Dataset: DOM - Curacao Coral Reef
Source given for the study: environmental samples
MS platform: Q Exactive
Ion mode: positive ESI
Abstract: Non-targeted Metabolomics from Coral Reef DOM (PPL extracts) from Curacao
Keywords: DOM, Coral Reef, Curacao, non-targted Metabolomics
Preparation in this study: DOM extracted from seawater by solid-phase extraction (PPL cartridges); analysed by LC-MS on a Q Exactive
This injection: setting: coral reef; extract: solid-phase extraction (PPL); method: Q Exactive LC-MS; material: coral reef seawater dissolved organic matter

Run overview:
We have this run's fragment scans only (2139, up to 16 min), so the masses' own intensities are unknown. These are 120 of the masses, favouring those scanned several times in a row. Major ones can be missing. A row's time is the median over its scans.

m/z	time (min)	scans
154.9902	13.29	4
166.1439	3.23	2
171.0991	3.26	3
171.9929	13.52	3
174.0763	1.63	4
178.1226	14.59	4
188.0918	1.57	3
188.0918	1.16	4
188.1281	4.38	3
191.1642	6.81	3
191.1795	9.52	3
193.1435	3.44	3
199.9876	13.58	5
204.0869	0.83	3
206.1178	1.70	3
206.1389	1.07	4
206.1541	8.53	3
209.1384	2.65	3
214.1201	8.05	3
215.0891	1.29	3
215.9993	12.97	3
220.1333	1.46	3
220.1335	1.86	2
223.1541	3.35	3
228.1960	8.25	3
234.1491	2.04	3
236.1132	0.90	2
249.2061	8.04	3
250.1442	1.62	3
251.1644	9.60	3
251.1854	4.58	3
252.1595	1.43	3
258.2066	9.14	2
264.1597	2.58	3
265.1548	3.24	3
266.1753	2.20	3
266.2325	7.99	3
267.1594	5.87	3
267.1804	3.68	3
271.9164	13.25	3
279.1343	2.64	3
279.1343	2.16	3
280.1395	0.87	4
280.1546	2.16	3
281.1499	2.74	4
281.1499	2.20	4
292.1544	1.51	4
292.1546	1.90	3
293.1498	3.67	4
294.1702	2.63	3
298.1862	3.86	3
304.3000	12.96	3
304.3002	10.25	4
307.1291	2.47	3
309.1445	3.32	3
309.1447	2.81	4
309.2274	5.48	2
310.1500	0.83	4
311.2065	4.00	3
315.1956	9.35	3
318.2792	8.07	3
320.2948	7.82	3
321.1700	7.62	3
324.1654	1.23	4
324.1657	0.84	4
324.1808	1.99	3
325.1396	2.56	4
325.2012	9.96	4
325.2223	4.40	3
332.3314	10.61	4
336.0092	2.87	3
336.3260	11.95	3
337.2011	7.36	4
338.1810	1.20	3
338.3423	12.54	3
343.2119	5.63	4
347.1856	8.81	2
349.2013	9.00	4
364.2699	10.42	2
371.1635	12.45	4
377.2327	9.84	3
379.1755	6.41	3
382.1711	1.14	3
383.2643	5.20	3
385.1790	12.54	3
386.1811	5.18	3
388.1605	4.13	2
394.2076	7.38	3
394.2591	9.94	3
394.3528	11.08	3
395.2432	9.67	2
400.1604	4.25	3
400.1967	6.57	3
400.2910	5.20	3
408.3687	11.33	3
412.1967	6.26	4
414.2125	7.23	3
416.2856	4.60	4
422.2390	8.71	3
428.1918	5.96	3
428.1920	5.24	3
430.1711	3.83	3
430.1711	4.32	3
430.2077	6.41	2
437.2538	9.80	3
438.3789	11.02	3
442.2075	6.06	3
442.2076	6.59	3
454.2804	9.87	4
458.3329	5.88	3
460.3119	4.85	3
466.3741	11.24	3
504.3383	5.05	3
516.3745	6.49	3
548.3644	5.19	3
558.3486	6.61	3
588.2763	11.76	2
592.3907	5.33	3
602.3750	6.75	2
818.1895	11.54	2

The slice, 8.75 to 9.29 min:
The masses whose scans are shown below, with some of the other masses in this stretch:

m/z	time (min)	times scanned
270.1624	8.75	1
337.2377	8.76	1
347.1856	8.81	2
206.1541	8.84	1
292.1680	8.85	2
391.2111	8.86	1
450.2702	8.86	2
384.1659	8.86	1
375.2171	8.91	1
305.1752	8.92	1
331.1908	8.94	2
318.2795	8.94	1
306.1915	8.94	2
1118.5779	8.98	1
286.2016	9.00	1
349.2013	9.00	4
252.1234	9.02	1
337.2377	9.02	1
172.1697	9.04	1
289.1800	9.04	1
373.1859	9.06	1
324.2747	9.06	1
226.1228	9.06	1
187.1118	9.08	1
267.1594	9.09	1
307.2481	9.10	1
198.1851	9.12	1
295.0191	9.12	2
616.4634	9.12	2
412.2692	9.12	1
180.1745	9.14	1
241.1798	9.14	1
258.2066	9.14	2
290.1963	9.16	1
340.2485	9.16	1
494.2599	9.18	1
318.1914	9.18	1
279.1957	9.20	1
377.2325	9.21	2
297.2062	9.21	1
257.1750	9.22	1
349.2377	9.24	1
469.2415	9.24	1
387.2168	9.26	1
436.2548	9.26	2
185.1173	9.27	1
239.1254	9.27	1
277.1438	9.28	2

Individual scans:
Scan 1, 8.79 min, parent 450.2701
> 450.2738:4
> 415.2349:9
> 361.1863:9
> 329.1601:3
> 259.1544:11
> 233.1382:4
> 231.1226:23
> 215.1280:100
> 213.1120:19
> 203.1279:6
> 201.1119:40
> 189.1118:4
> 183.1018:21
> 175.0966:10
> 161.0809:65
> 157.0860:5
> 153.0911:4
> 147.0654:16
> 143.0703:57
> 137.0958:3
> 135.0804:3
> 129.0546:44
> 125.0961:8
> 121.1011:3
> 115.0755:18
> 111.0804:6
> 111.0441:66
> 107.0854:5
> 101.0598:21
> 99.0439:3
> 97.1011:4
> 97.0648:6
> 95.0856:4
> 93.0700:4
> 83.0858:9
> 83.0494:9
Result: Likely formula C21H36O9 ([M+NH4]+, ion C21H40NO9+).
Assigned peaks:
- 450.2738 C21H40NO9+ precursor
- 361.1863 C17H29O8+ (C4H11NO lost)
- 259.1544 C13H23O5+ (C8H17NO4 lost)
- 233.1382 C11H21O5+
- 231.1226 C11H19O5+
- 215.1280 C11H19O4+
- 213.1120 C11H17O4+
- 203.1279 C10H19O4+
- 201.1119 C10H17O4+
- 183.1018 C10H15O3+
- 175.0966 C8H15O4+
- 161.0809 C7H13O4+
- 157.0860 C8H13O3+
- 147.0654 C6H11O4+
- 143.0703 C7H11O3+
- 129.0546 C6H9O3+
- 125.0961 C8H13O+
- 115.0755 C6H11O2+
- 111.0804 C7H11O+
- 111.0441 C6H7O2+
- 107.0854 C8H11+
- 101.0598 C5H9O2+
- 97.1011 C7H13+
- 97.0648 C6H9O+
- 83.0858 C6H11+
- 83.0494 C5H7O+

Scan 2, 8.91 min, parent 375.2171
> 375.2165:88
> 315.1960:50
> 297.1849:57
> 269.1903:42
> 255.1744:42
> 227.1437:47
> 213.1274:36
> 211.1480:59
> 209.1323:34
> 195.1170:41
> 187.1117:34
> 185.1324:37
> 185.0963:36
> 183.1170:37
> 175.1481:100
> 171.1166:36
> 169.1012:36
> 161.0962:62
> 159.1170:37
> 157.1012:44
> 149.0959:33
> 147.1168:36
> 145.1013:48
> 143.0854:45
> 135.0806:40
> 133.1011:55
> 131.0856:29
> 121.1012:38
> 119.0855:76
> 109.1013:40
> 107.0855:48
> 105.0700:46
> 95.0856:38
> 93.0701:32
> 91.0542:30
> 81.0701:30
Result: The ion is C22H31O5+.
Assigned peaks:
- 375.2165 C22H31O5+ precursor
- 315.1960 C20H27O3+ (C2H4O2 lost)
- 297.1849 C20H25O2+ (C2H6O3 lost)
- 269.1903 C19H25O+ (C3H6O4 lost)
- 255.1744 C18H23O+ (C4H8O4 lost)
- 227.1437 C16H19O+ (C6H12O4 lost)
- 213.1274 C15H17O+ (C7H14O4 lost)
- 211.1480 C16H19+ (C6H12O5 lost)
- 209.1323 C16H17+ (C6H14O5 lost)
- 195.1170 C15H15+ (C7H16O5 lost)
- 187.1117 C13H15O+ (C9H16O4 lost)
- 185.1324 C14H17+ (C8H14O5 lost)
- 185.0963 C13H13O+ (C9H18O4 lost)
- 183.1170 C14H15+ (C8H16O5 lost)
- 175.1481 C13H19+
- 171.1166 C13H15+
- 169.1012 C13H13+
- 161.0962 C11H13O+
- 159.1170 C12H15+
- 157.1012 C12H13+
- 149.0959 C10H13O+
- 147.1168 C11H15+
- 145.1013 C11H13+
- 143.0854 C11H11+
- 135.0806 C9H11O+
- 133.1011 C10H13+
- 131.0856 C10H11+
- 121.1012 C9H13+
- 119.0855 C9H11+
- 109.1013 C8H13+
- 107.0855 C8H11+
- 105.0700 C8H9+
- 95.0856 C7H11+
- 93.0701 C7H9+
- 91.0542 C7H7+
- 81.0701 C6H9+
Chance of each structure for C22H30O5 [M+H]+:
- C=C(C)C1C=CC(C)C(=O)C2CC(C)C(OC(C)=O)C2=CC(C)(O)C(=O)C1: 0.06
- CC(=O)OC1C2=CC(C)C(=O)CC3C(C=C(C)C(=O)C2(O)CC1C)C3(C)C: 0.05
- none of these: 0.89

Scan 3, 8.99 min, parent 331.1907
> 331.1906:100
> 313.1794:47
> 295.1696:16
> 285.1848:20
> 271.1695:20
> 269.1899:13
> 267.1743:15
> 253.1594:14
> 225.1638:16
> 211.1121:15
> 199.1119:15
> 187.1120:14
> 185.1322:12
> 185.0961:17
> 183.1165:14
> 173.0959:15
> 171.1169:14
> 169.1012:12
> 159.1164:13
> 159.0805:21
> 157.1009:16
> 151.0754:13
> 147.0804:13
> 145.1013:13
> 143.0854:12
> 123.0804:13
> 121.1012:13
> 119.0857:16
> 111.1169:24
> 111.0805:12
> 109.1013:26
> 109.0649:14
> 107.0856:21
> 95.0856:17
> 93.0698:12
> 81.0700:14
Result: The ion is C20H27O4+.
Assigned peaks:
- 331.1906 C20H27O4+ precursor
- 313.1794 C20H25O3+ (H2O lost)
- 295.1696 C20H23O2+ (2 H2O lost)
- 285.1848 C19H25O2+ (CH2O2 lost)
- 271.1695 C18H23O2+ (C2H4O2 lost)
- 269.1899 C19H25O+ (CH2O3 lost)
- 267.1743 C19H23O+ (CH2O2 + H2O lost)
- 253.1594 C18H21O+ (C2H6O3 lost)
- 225.1638 C17H21+ (C3H6O4 lost)
- 211.1121 C15H15O+ (C5H12O3 lost)
- 199.1119 C14H15O+ (C6H12O3 lost)
- 187.1120 C13H15O+ (C7H12O3 lost)
- 185.1322 C14H17+ (C6H10O4 lost)
- 185.0961 C13H13O+ (C7H14O3 lost)
- 183.1165 C14H15+ (C6H12O4 lost)
- 173.0959 C12H13O+ (C8H14O3 lost)
- 171.1169 C13H15+ (C7H12O4 lost)
- 169.1012 C13H13+ (C7H14O4 lost)
- 159.1164 C12H15+ (C8H12O4 lost)
- 159.0805 C11H11O+ (C9H16O3 lost)
- 157.1009 C12H13+ (C8H14O4 lost)
- 151.0754 C9H11O2+ (C11H16O2 lost)
- 147.0804 C10H11O+ (C10H16O3 lost)
- 145.1013 C11H13+ (C9H14O4 lost)
- 143.0854 C11H11+ (C9H16O4 lost)
- 123.0804 C8H11O+
- 121.1012 C9H13+
- 119.0857 C9H11+
- 111.1169 C8H15+
- 111.0805 C7H11O+
- 109.1013 C8H13+
- 109.0649 C7H9O+
- 107.0856 C8H11+
- 95.0856 C7H11+
- 93.0698 C7H9+
- 81.0700 C6H9+

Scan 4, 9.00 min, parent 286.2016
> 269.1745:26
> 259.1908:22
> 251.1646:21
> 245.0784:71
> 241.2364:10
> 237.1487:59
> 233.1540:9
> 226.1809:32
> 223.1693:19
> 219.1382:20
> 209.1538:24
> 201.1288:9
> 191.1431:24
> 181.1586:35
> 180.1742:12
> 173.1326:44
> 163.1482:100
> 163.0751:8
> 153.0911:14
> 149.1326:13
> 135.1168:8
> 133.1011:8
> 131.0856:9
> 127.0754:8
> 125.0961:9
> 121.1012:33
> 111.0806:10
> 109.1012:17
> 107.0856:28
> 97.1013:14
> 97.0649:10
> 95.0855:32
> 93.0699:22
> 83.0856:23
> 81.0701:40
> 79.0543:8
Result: The ion is C15H28NO4+.
Assigned peaks:
- 269.1745 C15H25O4+ (NH3 lost)
- 259.1908 C14H27O4+ (HCN lost)
- 251.1646 C15H23O3+ (H2O + NH3 lost)
- 237.1487 C14H21O3+
- 233.1540 C15H21O2+ (2 H2O + NH3 lost)
- 226.1809 C13H24NO2+ (C2H4O2 lost)
- 223.1693 C14H23O2+ (CH5NO2 lost)
- 219.1382 C14H19O2+
- 209.1538 C13H21O2+ (C2H7NO2 lost)
- 191.1431 C13H19O+
- 181.1586 C12H21O+ (C3H7NO3 lost)
- 180.1742 C12H22N+ (C3H6O4 lost)
- 173.1326 C13H17+
- 163.1482 C12H19+ (C3H9NO4 lost)
- 153.0911 C9H13O2+ (C6H15NO2 lost)
- 149.1326 C11H17+ (C4H11NO4 lost)
- 135.1168 C10H15+ (C5H13NO4 lost)
- 133.1011 C10H13+
- 131.0856 C10H11+
- 127.0754 C7H11O2+ (C8H17NO2 lost)
- 125.0961 C8H13O+ (C7H15NO3 lost)
- 121.1012 C9H13+ (C6H15NO4 lost)
- 111.0806 C7H11O+ (C8H17NO3 lost)
- 109.1012 C8H13+ (C7H15NO4 lost)
- 107.0856 C8H11+ (C7H17NO4 lost)
- 97.1013 C7H13+ (C8H15NO4 lost)
- 97.0649 C6H9O+ (C9H19NO3 lost)
- 95.0855 C7H11+ (C8H17NO4 lost)
- 93.0699 C7H9+ (C8H19NO4 lost)
- 83.0856 C6H11+
- 81.0701 C6H9+
- 79.0543 C6H7+

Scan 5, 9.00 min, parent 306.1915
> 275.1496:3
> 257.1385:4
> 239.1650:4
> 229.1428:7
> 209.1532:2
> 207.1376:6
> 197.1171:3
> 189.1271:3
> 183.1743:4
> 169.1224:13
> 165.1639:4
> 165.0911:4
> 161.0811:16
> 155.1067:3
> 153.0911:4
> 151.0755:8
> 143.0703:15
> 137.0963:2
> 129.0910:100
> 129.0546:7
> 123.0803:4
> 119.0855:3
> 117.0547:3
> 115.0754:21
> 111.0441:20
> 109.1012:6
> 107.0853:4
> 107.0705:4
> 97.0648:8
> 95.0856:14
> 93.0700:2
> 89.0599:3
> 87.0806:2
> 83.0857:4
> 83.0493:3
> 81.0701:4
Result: The ion is C14H28NO6+.
Assigned peaks:
- 257.1385 C13H21O5+
- 229.1428 C12H21O4+ (C2H7NO2 lost)
- 207.1376 C13H19O2+
- 169.1224 C10H17O2+ (C4H11NO4 lost)
- 161.0811 C7H13O4+ (C7H15NO2 lost)
- 151.0755 C9H11O2+
- 143.0703 C7H11O3+ (C7H17NO3 lost)
- 129.0910 C7H13O2+ (C7H15NO4 lost)
- 129.0546 C6H9O3+ (C8H19NO3 lost)
- 123.0803 C8H11O+
- 115.0754 C6H11O2+ (C8H17NO4 lost)
- 111.0441 C6H7O2+
- 109.1012 C8H13+ (C6H15NO6 lost)
- 107.0705 C4H11O3+ (C10H17NO3 lost)
- 97.0648 C6H9O+
- 95.0856 C7H11+
- 83.0857 C6H11+
- 81.0701 C6H9+

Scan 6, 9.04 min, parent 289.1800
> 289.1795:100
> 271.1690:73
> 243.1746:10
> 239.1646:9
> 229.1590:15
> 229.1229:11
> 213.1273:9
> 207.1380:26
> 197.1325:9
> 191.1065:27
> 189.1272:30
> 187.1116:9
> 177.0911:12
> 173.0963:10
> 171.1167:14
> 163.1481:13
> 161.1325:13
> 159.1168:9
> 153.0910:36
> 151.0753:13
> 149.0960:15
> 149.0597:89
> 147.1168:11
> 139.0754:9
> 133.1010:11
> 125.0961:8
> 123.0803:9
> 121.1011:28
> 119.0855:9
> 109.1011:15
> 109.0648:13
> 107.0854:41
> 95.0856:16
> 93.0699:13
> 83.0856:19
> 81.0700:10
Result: The ion is C18H25O3+.
Assigned peaks:
- 289.1795 C18H25O3+ precursor
- 271.1690 C18H23O2+ (H2O lost)
- 243.1746 C17H23O+ (CH2O2 lost)
- 239.1646 C14H23O3+ (C4H2 lost)
- 229.1590 C16H21O+ (C2H4O2 lost)
- 229.1229 C15H17O2+ (C3H8O lost)
- 213.1273 C15H17O+ (C3H8O2 lost)
- 207.1380 C13H19O2+ (C5H6O lost)
- 197.1325 C15H17+ (C3H8O3 lost)
- 191.1065 C12H15O2+ (C6H10O lost)
- 189.1272 C13H17O+ (C5H8O2 lost)
- 187.1116 C13H15O+ (C5H10O2 lost)
- 177.0911 C11H13O2+ (C7H12O lost)
- 173.0963 C12H13O+ (C6H12O2 lost)
- 171.1167 C13H15+ (C5H10O3 lost)
- 163.1481 C12H19+ (C6H6O3 lost)
- 161.1325 C12H17+ (C6H8O3 lost)
- 159.1168 C12H15+ (C6H10O3 lost)
- 153.0910 C9H13O2+ (C9H12O lost)
- 151.0753 C9H11O2+ (C9H14O lost)
- 149.0960 C10H13O+ (C8H12O2 lost)
- 149.0597 C9H9O2+ (C9H16O lost)
- 147.1168 C11H15+ (C7H10O3 lost)
- 139.0754 C8H11O2+ (C10H14O lost)
- 133.1010 C10H13+ (C8H12O3 lost)
- 125.0961 C8H13O+ (C10H12O2 lost)
- 123.0803 C8H11O+ (C10H14O2 lost)
- 121.1011 C9H13+ (C9H12O3 lost)
- 119.0855 C9H11+ (C9H14O3 lost)
- 109.1011 C8H13+ (C10H12O3 lost)
- 109.0648 C7H9O+ (C11H16O2 lost)
- 107.0854 C8H11+ (C10H14O3 lost)
- 95.0856 C7H11+ (C11H14O3 lost)
- 93.0699 C7H9+ (C11H16O3 lost)
- 83.0856 C6H11+
- 81.0700 C6H9+

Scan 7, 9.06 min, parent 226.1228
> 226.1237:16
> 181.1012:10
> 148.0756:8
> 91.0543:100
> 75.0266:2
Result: The ion is C15H16NO+.
Assigned peaks:
- 226.1237 C15H16NO+ precursor
- 181.1012 C14H13+ (CH3NO lost)
- 148.0756 C9H10NO+ (C6H6 lost)
- 91.0543 C7H7+ (C8H9NO lost)

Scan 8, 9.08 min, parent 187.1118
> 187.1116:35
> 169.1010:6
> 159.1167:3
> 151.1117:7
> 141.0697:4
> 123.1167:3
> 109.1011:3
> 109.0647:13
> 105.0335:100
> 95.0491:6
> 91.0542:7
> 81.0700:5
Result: The ion is C13H15O+.
Assigned peaks:
- 187.1116 C13H15O+ precursor
- 169.1010 C13H13+ (H2O lost)
- 141.0697 C11H9+ (C2H6O lost)
- 109.0647 C7H9O+ (C6H6 lost)
- 105.0335 C7H5O+ (C6H10 lost)
- 95.0491 C6H7O+ (C7H8 lost)
- 91.0542 C7H7+ (C6H8O lost)
- 81.0700 C6H9+ (C7H6O lost)

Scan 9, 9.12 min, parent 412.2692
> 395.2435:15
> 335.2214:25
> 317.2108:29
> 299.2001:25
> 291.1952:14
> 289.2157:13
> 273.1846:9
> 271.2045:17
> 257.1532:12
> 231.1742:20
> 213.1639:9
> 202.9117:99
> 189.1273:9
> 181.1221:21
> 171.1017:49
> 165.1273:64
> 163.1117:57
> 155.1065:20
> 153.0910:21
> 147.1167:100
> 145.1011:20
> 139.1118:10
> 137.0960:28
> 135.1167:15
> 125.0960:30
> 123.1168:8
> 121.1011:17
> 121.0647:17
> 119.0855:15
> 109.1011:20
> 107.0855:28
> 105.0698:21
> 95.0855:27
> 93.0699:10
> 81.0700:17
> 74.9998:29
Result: Likely formula C22H34O6 ([M+NH4]+, ion C22H38NO6+).
Assigned peaks:
- 395.2435 C22H35O6+ (NH3 lost)
- 335.2214 C20H31O4+ (C2H7NO2 lost)
- 317.2108 C20H29O3+
- 299.2001 C20H27O2+
- 291.1952 C18H27O3+ (C4H11NO3 lost)
- 289.2157 C19H29O2+ (C3H9NO4 lost)
- 231.1742 C16H23O+ (C6H15NO5 lost)
- 213.1639 C16H21+
- 189.1273 C13H17O+
- 181.1221 C11H17O2+
- 171.1017 C9H15O3+
- 165.1273 C11H17O+
- 163.1117 C11H15O+
- 155.1065 C9H15O2+
- 153.0910 C9H13O2+
- 147.1167 C11H15+
- 145.1011 C11H13+
- 139.1118 C9H15O+
- 137.0960 C9H13O+
- 135.1167 C10H15+
- 125.0960 C8H13O+
- 123.1168 C9H15+
- 121.1011 C9H13+
- 121.0647 C8H9O+
- 119.0855 C9H11+
- 109.1011 C8H13+
- 107.0855 C8H11+
- 105.0698 C8H9+
- 95.0855 C7H11+
- 93.0699 C7H9+
- 81.0700 C6H9+

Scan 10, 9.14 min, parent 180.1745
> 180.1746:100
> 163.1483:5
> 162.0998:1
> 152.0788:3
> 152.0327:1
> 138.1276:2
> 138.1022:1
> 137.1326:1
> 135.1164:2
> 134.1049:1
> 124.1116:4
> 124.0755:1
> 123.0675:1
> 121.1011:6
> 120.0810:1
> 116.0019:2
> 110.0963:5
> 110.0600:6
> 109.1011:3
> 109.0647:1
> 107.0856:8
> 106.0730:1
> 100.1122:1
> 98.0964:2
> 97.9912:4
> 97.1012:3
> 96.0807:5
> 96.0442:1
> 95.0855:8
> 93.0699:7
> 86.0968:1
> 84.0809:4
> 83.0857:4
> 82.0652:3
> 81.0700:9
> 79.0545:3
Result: The ion is C12H22N+. May be an in-source fragment.
Assigned peaks:
- 180.1746 C12H22N+ precursor
- 163.1483 C12H19+ (NH3 lost)
- 138.1276 C9H16N+ (C3H6 lost)
- 137.1326 C10H17+ (C2H5N lost)
- 135.1164 C10H15+ (C2H7N lost)
- 124.1116 C8H14N+ (C4H8 lost)
- 121.1011 C9H13+ (C3H9N lost)
- 110.0963 C7H12N+ (C5H10 lost)
- 109.1011 C8H13+ (C4H9N lost)
- 107.0856 C8H11+ (C4H11N lost)
- 100.1122 C6H14N+ (C6H8 lost)
- 98.0964 C6H12N+ (C6H10 lost)
- 97.1012 C7H13+ (C5H9N lost)
- 96.0807 C6H10N+ (C6H12 lost)
- 95.0855 C7H11+ (C5H11N lost)
- 93.0699 C7H9+ (C5H13N lost)
- 86.0968 C5H12N+ (C7H10 lost)
- 84.0809 C5H10N+ (C7H12 lost)
- 83.0857 C6H11+ (C6H11N lost)
- 82.0652 C5H8N+ (C7H14 lost)
- 81.0700 C6H9+ (C6H13N lost)
- 79.0545 C6H7+ (C6H15N lost)

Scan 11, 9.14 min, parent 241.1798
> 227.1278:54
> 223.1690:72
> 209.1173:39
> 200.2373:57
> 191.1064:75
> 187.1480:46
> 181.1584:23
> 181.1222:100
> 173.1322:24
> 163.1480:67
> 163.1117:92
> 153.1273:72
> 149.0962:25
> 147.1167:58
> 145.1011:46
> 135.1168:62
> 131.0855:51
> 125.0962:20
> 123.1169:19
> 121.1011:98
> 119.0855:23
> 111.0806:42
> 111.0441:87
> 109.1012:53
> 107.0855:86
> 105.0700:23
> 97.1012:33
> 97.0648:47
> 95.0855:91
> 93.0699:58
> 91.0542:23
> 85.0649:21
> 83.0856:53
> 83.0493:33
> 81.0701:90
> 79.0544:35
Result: The ion is C14H25O3+.
Assigned peaks:
- 223.1690 C14H23O2+ (H2O lost)
- 187.1480 C14H19+ (3 H2O lost)
- 181.1584 C12H21O+ (C2H4O2 lost)
- 181.1222 C11H17O2+ (C3H8O lost)
- 173.1322 C13H17+
- 163.1480 C12H19+ (C2H6O3 lost)
- 163.1117 C11H15O+
- 153.1273 C10H17O+ (C4H8O2 lost)
- 147.1167 C11H15+
- 145.1011 C11H13+
- 135.1168 C10H15+ (C4H10O3 lost)
- 131.0855 C10H11+
- 125.0962 C8H13O+ (C6H12O2 lost)
- 123.1169 C9H15+ (C5H10O3 lost)
- 121.1011 C9H13+ (C5H12O3 lost)
- 119.0855 C9H11+
- 111.0806 C7H11O+ (C7H14O2 lost)
- 111.0441 C6H7O2+ (C8H18O lost)
- 109.1012 C8H13+ (C6H12O3 lost)
- 107.0855 C8H11+ (C6H14O3 lost)
- 105.0700 C8H9+
- 97.1012 C7H13+ (C7H12O3 lost)
- 97.0648 C6H9O+ (C8H16O2 lost)
- 95.0855 C7H11+ (C7H14O3 lost)
- 93.0699 C7H9+ (C7H16O3 lost)
- 91.0542 C7H7+
- 85.0649 C5H9O+ (C9H16O2 lost)
- 83.0856 C6H11+ (C8H14O3 lost)
- 83.0493 C5H7O+ (C9H18O2 lost)
- 81.0701 C6H9+ (C8H16O3 lost)
- 79.0544 C6H7+ (C8H18O3 lost)

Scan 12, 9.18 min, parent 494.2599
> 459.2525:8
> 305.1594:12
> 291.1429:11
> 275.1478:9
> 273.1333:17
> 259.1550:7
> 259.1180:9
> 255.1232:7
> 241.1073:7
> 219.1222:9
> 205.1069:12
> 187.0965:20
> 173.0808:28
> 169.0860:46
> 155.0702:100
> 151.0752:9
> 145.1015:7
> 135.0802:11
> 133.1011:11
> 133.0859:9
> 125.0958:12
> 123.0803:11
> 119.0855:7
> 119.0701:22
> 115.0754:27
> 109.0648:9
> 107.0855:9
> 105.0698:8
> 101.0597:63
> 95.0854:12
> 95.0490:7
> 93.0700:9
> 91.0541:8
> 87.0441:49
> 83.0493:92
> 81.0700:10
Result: Likely formula C22H36O11 ([M+NH4]+, ion C22H40NO11+).
Assigned peaks:
- 305.1594 C14H25O7+ (C8H15NO4 lost)
- 291.1429 C13H23O7+
- 273.1333 C13H21O6+
- 259.1550 C13H23O5+
- 259.1180 C12H19O6+
- 255.1232 C13H19O5+
- 241.1073 C12H17O5+
- 219.1222 C10H19O5+
- 205.1069 C9H17O5+
- 187.0965 C9H15O4+
- 173.0808 C8H13O4+
- 169.0860 C9H13O3+
- 155.0702 C8H11O3+
- 151.0752 C9H11O2+
- 145.1015 C11H13+
- 135.0802 C9H11O+
- 133.1011 C10H13+
- 133.0859 C6H13O3+
- 125.0958 C8H13O+
- 123.0803 C8H11O+
- 119.0855 C9H11+
- 119.0701 C5H11O3+
- 115.0754 C6H11O2+
- 109.0648 C7H9O+
- 107.0855 C8H11+
- 105.0698 C8H9+
- 101.0597 C5H9O2+
- 95.0854 C7H11+
- 95.0490 C6H7O+
- 93.0700 C7H9+
- 91.0541 C7H7+
- 87.0441 C4H7O2+
- 83.0493 C5H7O+
- 81.0700 C6H9+

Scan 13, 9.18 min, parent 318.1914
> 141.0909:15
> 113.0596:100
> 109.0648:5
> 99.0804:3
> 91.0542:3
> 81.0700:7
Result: Likely formula C15H24O6 ([M+NH4]+, ion C15H28NO6+).
Assigned peaks:
- 141.0909 C8H13O2+ (C7H15NO4 lost)
- 113.0596 C6H9O2+
- 109.0648 C7H9O+
- 81.0700 C6H9+

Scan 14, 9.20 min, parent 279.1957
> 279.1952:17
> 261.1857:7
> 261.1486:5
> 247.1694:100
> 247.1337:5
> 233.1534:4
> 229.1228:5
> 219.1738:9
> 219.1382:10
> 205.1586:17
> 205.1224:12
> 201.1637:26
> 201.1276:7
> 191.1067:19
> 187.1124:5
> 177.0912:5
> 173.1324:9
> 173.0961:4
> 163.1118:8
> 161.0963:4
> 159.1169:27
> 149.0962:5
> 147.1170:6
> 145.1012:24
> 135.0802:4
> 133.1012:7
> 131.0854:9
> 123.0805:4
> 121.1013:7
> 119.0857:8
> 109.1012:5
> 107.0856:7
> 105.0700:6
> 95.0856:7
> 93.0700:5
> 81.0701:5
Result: The ion is C17H27O3+.
Assigned peaks:
- 279.1952 C17H27O3+ precursor
- 261.1857 C17H25O2+ (H2O lost)
- 247.1694 C16H23O2+ (CH4O lost)
- 233.1534 C15H21O2+ (C2H6O lost)
- 219.1738 C15H23O+ (C2H4O2 lost)
- 219.1382 C14H19O2+ (C3H8O lost)
- 205.1586 C14H21O+ (C3H6O2 lost)
- 205.1224 C13H17O2+ (C4H10O lost)
- 201.1637 C15H21+ (C2H6O3 lost)
- 201.1276 C14H17O+
- 191.1067 C12H15O2+ (C5H12O lost)
- 177.0912 C11H13O2+ (C6H14O lost)
- 173.1324 C13H17+ (C4H10O3 lost)
- 163.1118 C11H15O+ (C6H12O2 lost)
- 161.0963 C11H13O+ (C6H14O2 lost)
- 159.1169 C12H15+ (C5H12O3 lost)
- 149.0962 C10H13O+ (C7H14O2 lost)
- 147.1170 C11H15+ (C6H12O3 lost)
- 145.1012 C11H13+ (C6H14O3 lost)
- 135.0802 C9H11O+ (C8H16O2 lost)
- 133.1012 C10H13+ (C7H14O3 lost)
- 131.0854 C10H11+ (C7H16O3 lost)
- 123.0805 C8H11O+ (C9H16O2 lost)
- 121.1013 C9H13+ (C8H14O3 lost)
- 119.0857 C9H11+ (C8H16O3 lost)
- 109.1012 C8H13+ (C9H14O3 lost)
- 107.0856 C8H11+ (C9H16O3 lost)
- 105.0700 C8H9+ (C9H18O3 lost)
- 95.0856 C7H11+ (C10H16O3 lost)
- 93.0700 C7H9+ (C10H18O3 lost)
- 81.0701 C6H9+ (C11H18O3 lost)

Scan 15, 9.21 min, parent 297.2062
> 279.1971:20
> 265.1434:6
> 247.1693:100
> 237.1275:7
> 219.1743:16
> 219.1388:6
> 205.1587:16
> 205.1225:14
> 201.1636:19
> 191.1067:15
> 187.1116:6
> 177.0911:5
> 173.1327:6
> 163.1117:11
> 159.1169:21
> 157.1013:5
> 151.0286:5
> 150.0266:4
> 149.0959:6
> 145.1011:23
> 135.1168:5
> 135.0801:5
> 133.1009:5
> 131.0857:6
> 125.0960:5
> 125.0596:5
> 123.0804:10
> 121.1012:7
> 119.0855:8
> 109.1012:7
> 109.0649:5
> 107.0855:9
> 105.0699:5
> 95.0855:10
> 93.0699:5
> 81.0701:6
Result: The ion is C17H29O4+.
Assigned peaks:
- 247.1693 C16H23O2+
- 219.1743 C15H23O+ (C2H6O3 lost)
- 219.1388 C14H19O2+
- 205.1587 C14H21O+ (C3H8O3 lost)
- 201.1636 C15H21+
- 163.1117 C11H15O+ (C6H14O3 lost)
- 159.1169 C12H15+
- 157.1013 C12H13+
- 149.0959 C10H13O+ (C7H16O3 lost)
- 145.1011 C11H13+
- 135.1168 C10H15+ (C7H14O4 lost)
- 135.0801 C9H11O+ (C8H18O3 lost)
- 133.1009 C10H13+ (C7H16O4 lost)
- 131.0857 C10H11+
- 125.0960 C8H13O+ (C9H16O3 lost)
- 125.0596 C7H9O2+ (C10H20O2 lost)
- 123.0804 C8H11O+ (C9H18O3 lost)
- 121.1012 C9H13+ (C8H16O4 lost)
- 119.0855 C9H11+ (C8H18O4 lost)
- 109.1012 C8H13+ (C9H16O4 lost)
- 109.0649 C7H9O+ (C10H20O3 lost)
- 107.0855 C8H11+ (C9H18O4 lost)
- 105.0699 C8H9+ (C9H20O4 lost)
- 95.0855 C7H11+
- 93.0699 C7H9+
- 81.0701 C6H9+

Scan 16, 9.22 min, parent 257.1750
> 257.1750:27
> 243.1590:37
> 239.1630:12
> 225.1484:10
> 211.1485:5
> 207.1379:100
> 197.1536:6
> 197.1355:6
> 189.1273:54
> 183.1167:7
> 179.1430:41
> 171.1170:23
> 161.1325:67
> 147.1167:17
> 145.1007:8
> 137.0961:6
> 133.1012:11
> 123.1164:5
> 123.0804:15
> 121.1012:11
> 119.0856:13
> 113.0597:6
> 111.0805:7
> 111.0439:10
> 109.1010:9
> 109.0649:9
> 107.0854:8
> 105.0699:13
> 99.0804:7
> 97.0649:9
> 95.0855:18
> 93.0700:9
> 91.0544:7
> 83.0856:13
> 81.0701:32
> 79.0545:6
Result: Likely formula C14H24O4 ([M+H]+, ion C14H25O4+).
Assigned peaks:
- 257.1750 C14H25O4+ precursor
- 243.1590 C13H23O4+ (CH2 lost)
- 225.1484 C13H21O3+ (CH4O lost)
- 207.1379 C13H19O2+
- 197.1536 C12H21O2+ (C2H4O2 lost)
- 189.1273 C13H17O+
- 179.1430 C12H19O+ (C2H6O3 lost)
- 171.1170 C13H15+
- 161.1325 C12H17+
- 147.1167 C11H15+
- 145.1007 C11H13+
- 137.0961 C9H13O+ (C5H12O3 lost)
- 133.1012 C10H13+
- 123.1164 C9H15+ (C5H10O4 lost)
- 123.0804 C8H11O+ (C6H14O3 lost)
- 121.1012 C9H13+ (C5H12O4 lost)
- 119.0856 C9H11+
- 113.0597 C6H9O2+ (C8H16O2 lost)
- 111.0805 C7H11O+ (C7H14O3 lost)
- 111.0439 C6H7O2+ (C8H18O2 lost)
- 109.1010 C8H13+ (C6H12O4 lost)
- 109.0649 C7H9O+ (C7H16O3 lost)
- 107.0854 C8H11+ (C6H14O4 lost)
- 105.0699 C8H9+
- 99.0804 C6H11O+ (C8H14O3 lost)
- 97.0649 C6H9O+ (C8H16O3 lost)
- 95.0855 C7H11+ (C7H14O4 lost)
- 93.0700 C7H9+ (C7H16O4 lost)
- 91.0544 C7H7+
- 83.0856 C6H11+ (C8H14O4 lost)
- 81.0701 C6H9+ (C8H16O4 lost)
- 79.0545 C6H7+ (C8H18O4 lost)

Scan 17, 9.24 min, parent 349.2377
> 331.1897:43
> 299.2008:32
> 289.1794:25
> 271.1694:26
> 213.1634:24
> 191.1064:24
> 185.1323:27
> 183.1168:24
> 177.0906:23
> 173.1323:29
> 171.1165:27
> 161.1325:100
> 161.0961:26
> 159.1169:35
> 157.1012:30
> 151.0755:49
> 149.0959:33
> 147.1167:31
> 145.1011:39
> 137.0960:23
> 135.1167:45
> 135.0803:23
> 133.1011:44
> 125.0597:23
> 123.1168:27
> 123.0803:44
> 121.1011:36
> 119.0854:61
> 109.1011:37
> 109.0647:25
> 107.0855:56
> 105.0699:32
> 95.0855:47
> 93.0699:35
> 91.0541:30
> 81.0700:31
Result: Likely formula C21H32O4 ([M+H]+, ion C21H33O4+).
Assigned peaks:
- 299.2008 C20H27O2+
- 289.1794 C18H25O3+ (C3H8O lost)
- 271.1694 C18H23O2+
- 213.1634 C16H21+ (C5H12O4 lost)
- 191.1064 C12H15O2+ (C9H18O2 lost)
- 185.1323 C14H17+ (C7H16O4 lost)
- 183.1168 C14H15+
- 177.0906 C11H13O2+ (C10H20O2 lost)
- 173.1323 C13H17+ (C8H16O4 lost)
- 171.1165 C13H15+ (C8H18O4 lost)
- 161.1325 C12H17+ (C9H16O4 lost)
- 161.0961 C11H13O+ (C10H20O3 lost)
- 159.1169 C12H15+ (C9H18O4 lost)
- 157.1012 C12H13+ (C9H20O4 lost)
- 151.0755 C9H11O2+ (C12H22O2 lost)
- 149.0959 C10H13O+
- 147.1167 C11H15+
- 145.1011 C11H13+
- 137.0960 C9H13O+
- 135.1167 C10H15+
- 135.0803 C9H11O+
- 133.1011 C10H13+
- 125.0597 C7H9O2+
- 123.1168 C9H15+
- 123.0803 C8H11O+
- 121.1011 C9H13+
- 119.0854 C9H11+
- 109.1011 C8H13+
- 109.0647 C7H9O+
- 107.0855 C8H11+
- 105.0699 C8H9+
- 95.0855 C7H11+
- 93.0699 C7H9+
- 91.0541 C7H7+
- 81.0700 C6H9+

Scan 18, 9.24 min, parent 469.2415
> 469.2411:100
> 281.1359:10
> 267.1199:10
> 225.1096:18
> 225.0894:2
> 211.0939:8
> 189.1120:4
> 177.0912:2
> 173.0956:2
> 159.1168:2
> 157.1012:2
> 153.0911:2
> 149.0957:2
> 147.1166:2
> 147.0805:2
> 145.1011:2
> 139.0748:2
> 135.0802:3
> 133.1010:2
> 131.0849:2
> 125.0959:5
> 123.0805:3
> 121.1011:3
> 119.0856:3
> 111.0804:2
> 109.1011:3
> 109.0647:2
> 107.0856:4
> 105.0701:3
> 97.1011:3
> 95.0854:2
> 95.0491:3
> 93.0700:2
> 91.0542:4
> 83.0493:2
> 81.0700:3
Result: Best ion formula, uncertain: C22H38NaO9+.
Assigned peaks:
- 469.2411 C22H38NaO9+ precursor
- 281.1359 C13H22NaO5+ (C9H16O4 lost)
- 267.1199 C12H20NaO5+
- 225.1096 C10H18NaO4+
- 211.0939 C9H16NaO4+
- 189.1120 C9H17O4+
- 177.0912 C11H13O2+
- 173.0956 C12H13O+
- 159.1168 C12H15+
- 157.1012 C12H13+
- 153.0911 C9H13O2+
- 149.0957 C10H13O+
- 147.1166 C11H15+
- 147.0805 C10H11O+
- 145.1011 C11H13+
- 139.0748 C8H11O2+
- 135.0802 C9H11O+
- 133.1010 C10H13+
- 131.0849 C10H11+
- 125.0959 C8H13O+
- 123.0805 C8H11O+
- 121.1011 C9H13+
- 119.0856 C9H11+
- 111.0804 C7H11O+
- 109.1011 C8H13+
- 109.0647 C7H9O+
- 107.0856 C8H11+
- 105.0701 C8H9+
- 97.1011 C7H13+
- 95.0854 C7H11+
- 95.0491 C6H7O+
- 93.0700 C7H9+
- 91.0542 C7H7+
- 83.0493 C5H7O+
- 81.0700 C6H9+

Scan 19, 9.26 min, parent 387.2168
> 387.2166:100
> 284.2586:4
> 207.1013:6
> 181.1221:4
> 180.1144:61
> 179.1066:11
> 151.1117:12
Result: The ion is C23H31O5+.
Assigned peaks:
- 387.2166 C23H31O5+ precursor
- 207.1013 C12H15O3+ (C11H16O2 lost)
- 181.1221 C11H17O2+
- 180.1144 C11H16O2+•
- 179.1066 C11H15O2+
- 151.1117 C10H15O+

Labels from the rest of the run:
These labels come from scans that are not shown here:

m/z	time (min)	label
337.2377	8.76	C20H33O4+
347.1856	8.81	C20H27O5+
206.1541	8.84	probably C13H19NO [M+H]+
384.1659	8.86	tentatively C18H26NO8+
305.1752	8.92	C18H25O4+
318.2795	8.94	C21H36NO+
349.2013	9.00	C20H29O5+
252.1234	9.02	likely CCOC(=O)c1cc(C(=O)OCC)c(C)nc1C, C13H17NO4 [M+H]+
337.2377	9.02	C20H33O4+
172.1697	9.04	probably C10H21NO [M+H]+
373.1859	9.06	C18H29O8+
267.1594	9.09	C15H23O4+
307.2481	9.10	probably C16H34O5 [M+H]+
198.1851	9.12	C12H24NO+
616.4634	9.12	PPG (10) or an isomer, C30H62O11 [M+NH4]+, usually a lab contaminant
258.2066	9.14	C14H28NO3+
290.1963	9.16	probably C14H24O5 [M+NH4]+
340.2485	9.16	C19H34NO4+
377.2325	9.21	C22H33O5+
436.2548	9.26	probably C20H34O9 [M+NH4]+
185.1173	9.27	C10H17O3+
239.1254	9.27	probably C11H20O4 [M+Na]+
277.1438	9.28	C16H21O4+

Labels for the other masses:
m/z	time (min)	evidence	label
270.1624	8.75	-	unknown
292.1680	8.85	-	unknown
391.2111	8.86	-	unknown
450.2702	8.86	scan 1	probably C21H36O9 [M+NH4]+
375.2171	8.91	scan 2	C22H31O5+
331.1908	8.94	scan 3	C20H27O4+
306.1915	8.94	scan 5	C14H28NO6+
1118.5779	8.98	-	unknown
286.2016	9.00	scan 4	C15H28NO4+
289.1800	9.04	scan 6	C18H25O3+
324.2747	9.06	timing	probably [M+NH4]+ of the molecule that gives 307.2481 (C16H34O5)
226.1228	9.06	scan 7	C15H16NO+
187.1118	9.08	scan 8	C13H15O+
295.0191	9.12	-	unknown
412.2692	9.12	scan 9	probably C22H34O6 [M+NH4]+
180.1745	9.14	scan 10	C12H22N+
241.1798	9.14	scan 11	C14H25O3+
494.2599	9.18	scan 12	probably C22H36O11 [M+NH4]+
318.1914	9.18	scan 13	probably C15H24O6 [M+NH4]+
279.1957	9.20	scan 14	C17H27O3+
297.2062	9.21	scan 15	C17H29O4+
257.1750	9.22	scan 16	probably C14H24O4 [M+H]+
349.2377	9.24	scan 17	probably C21H32O4 [M+H]+
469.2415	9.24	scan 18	tentatively C22H38NaO9+
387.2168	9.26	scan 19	C23H31O5+

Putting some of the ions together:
- At 9.10 min, 2 masses probably come from one molecule, C16H34O5: 307.2481 [M+H]+ and 324.2747 [M+NH4]+.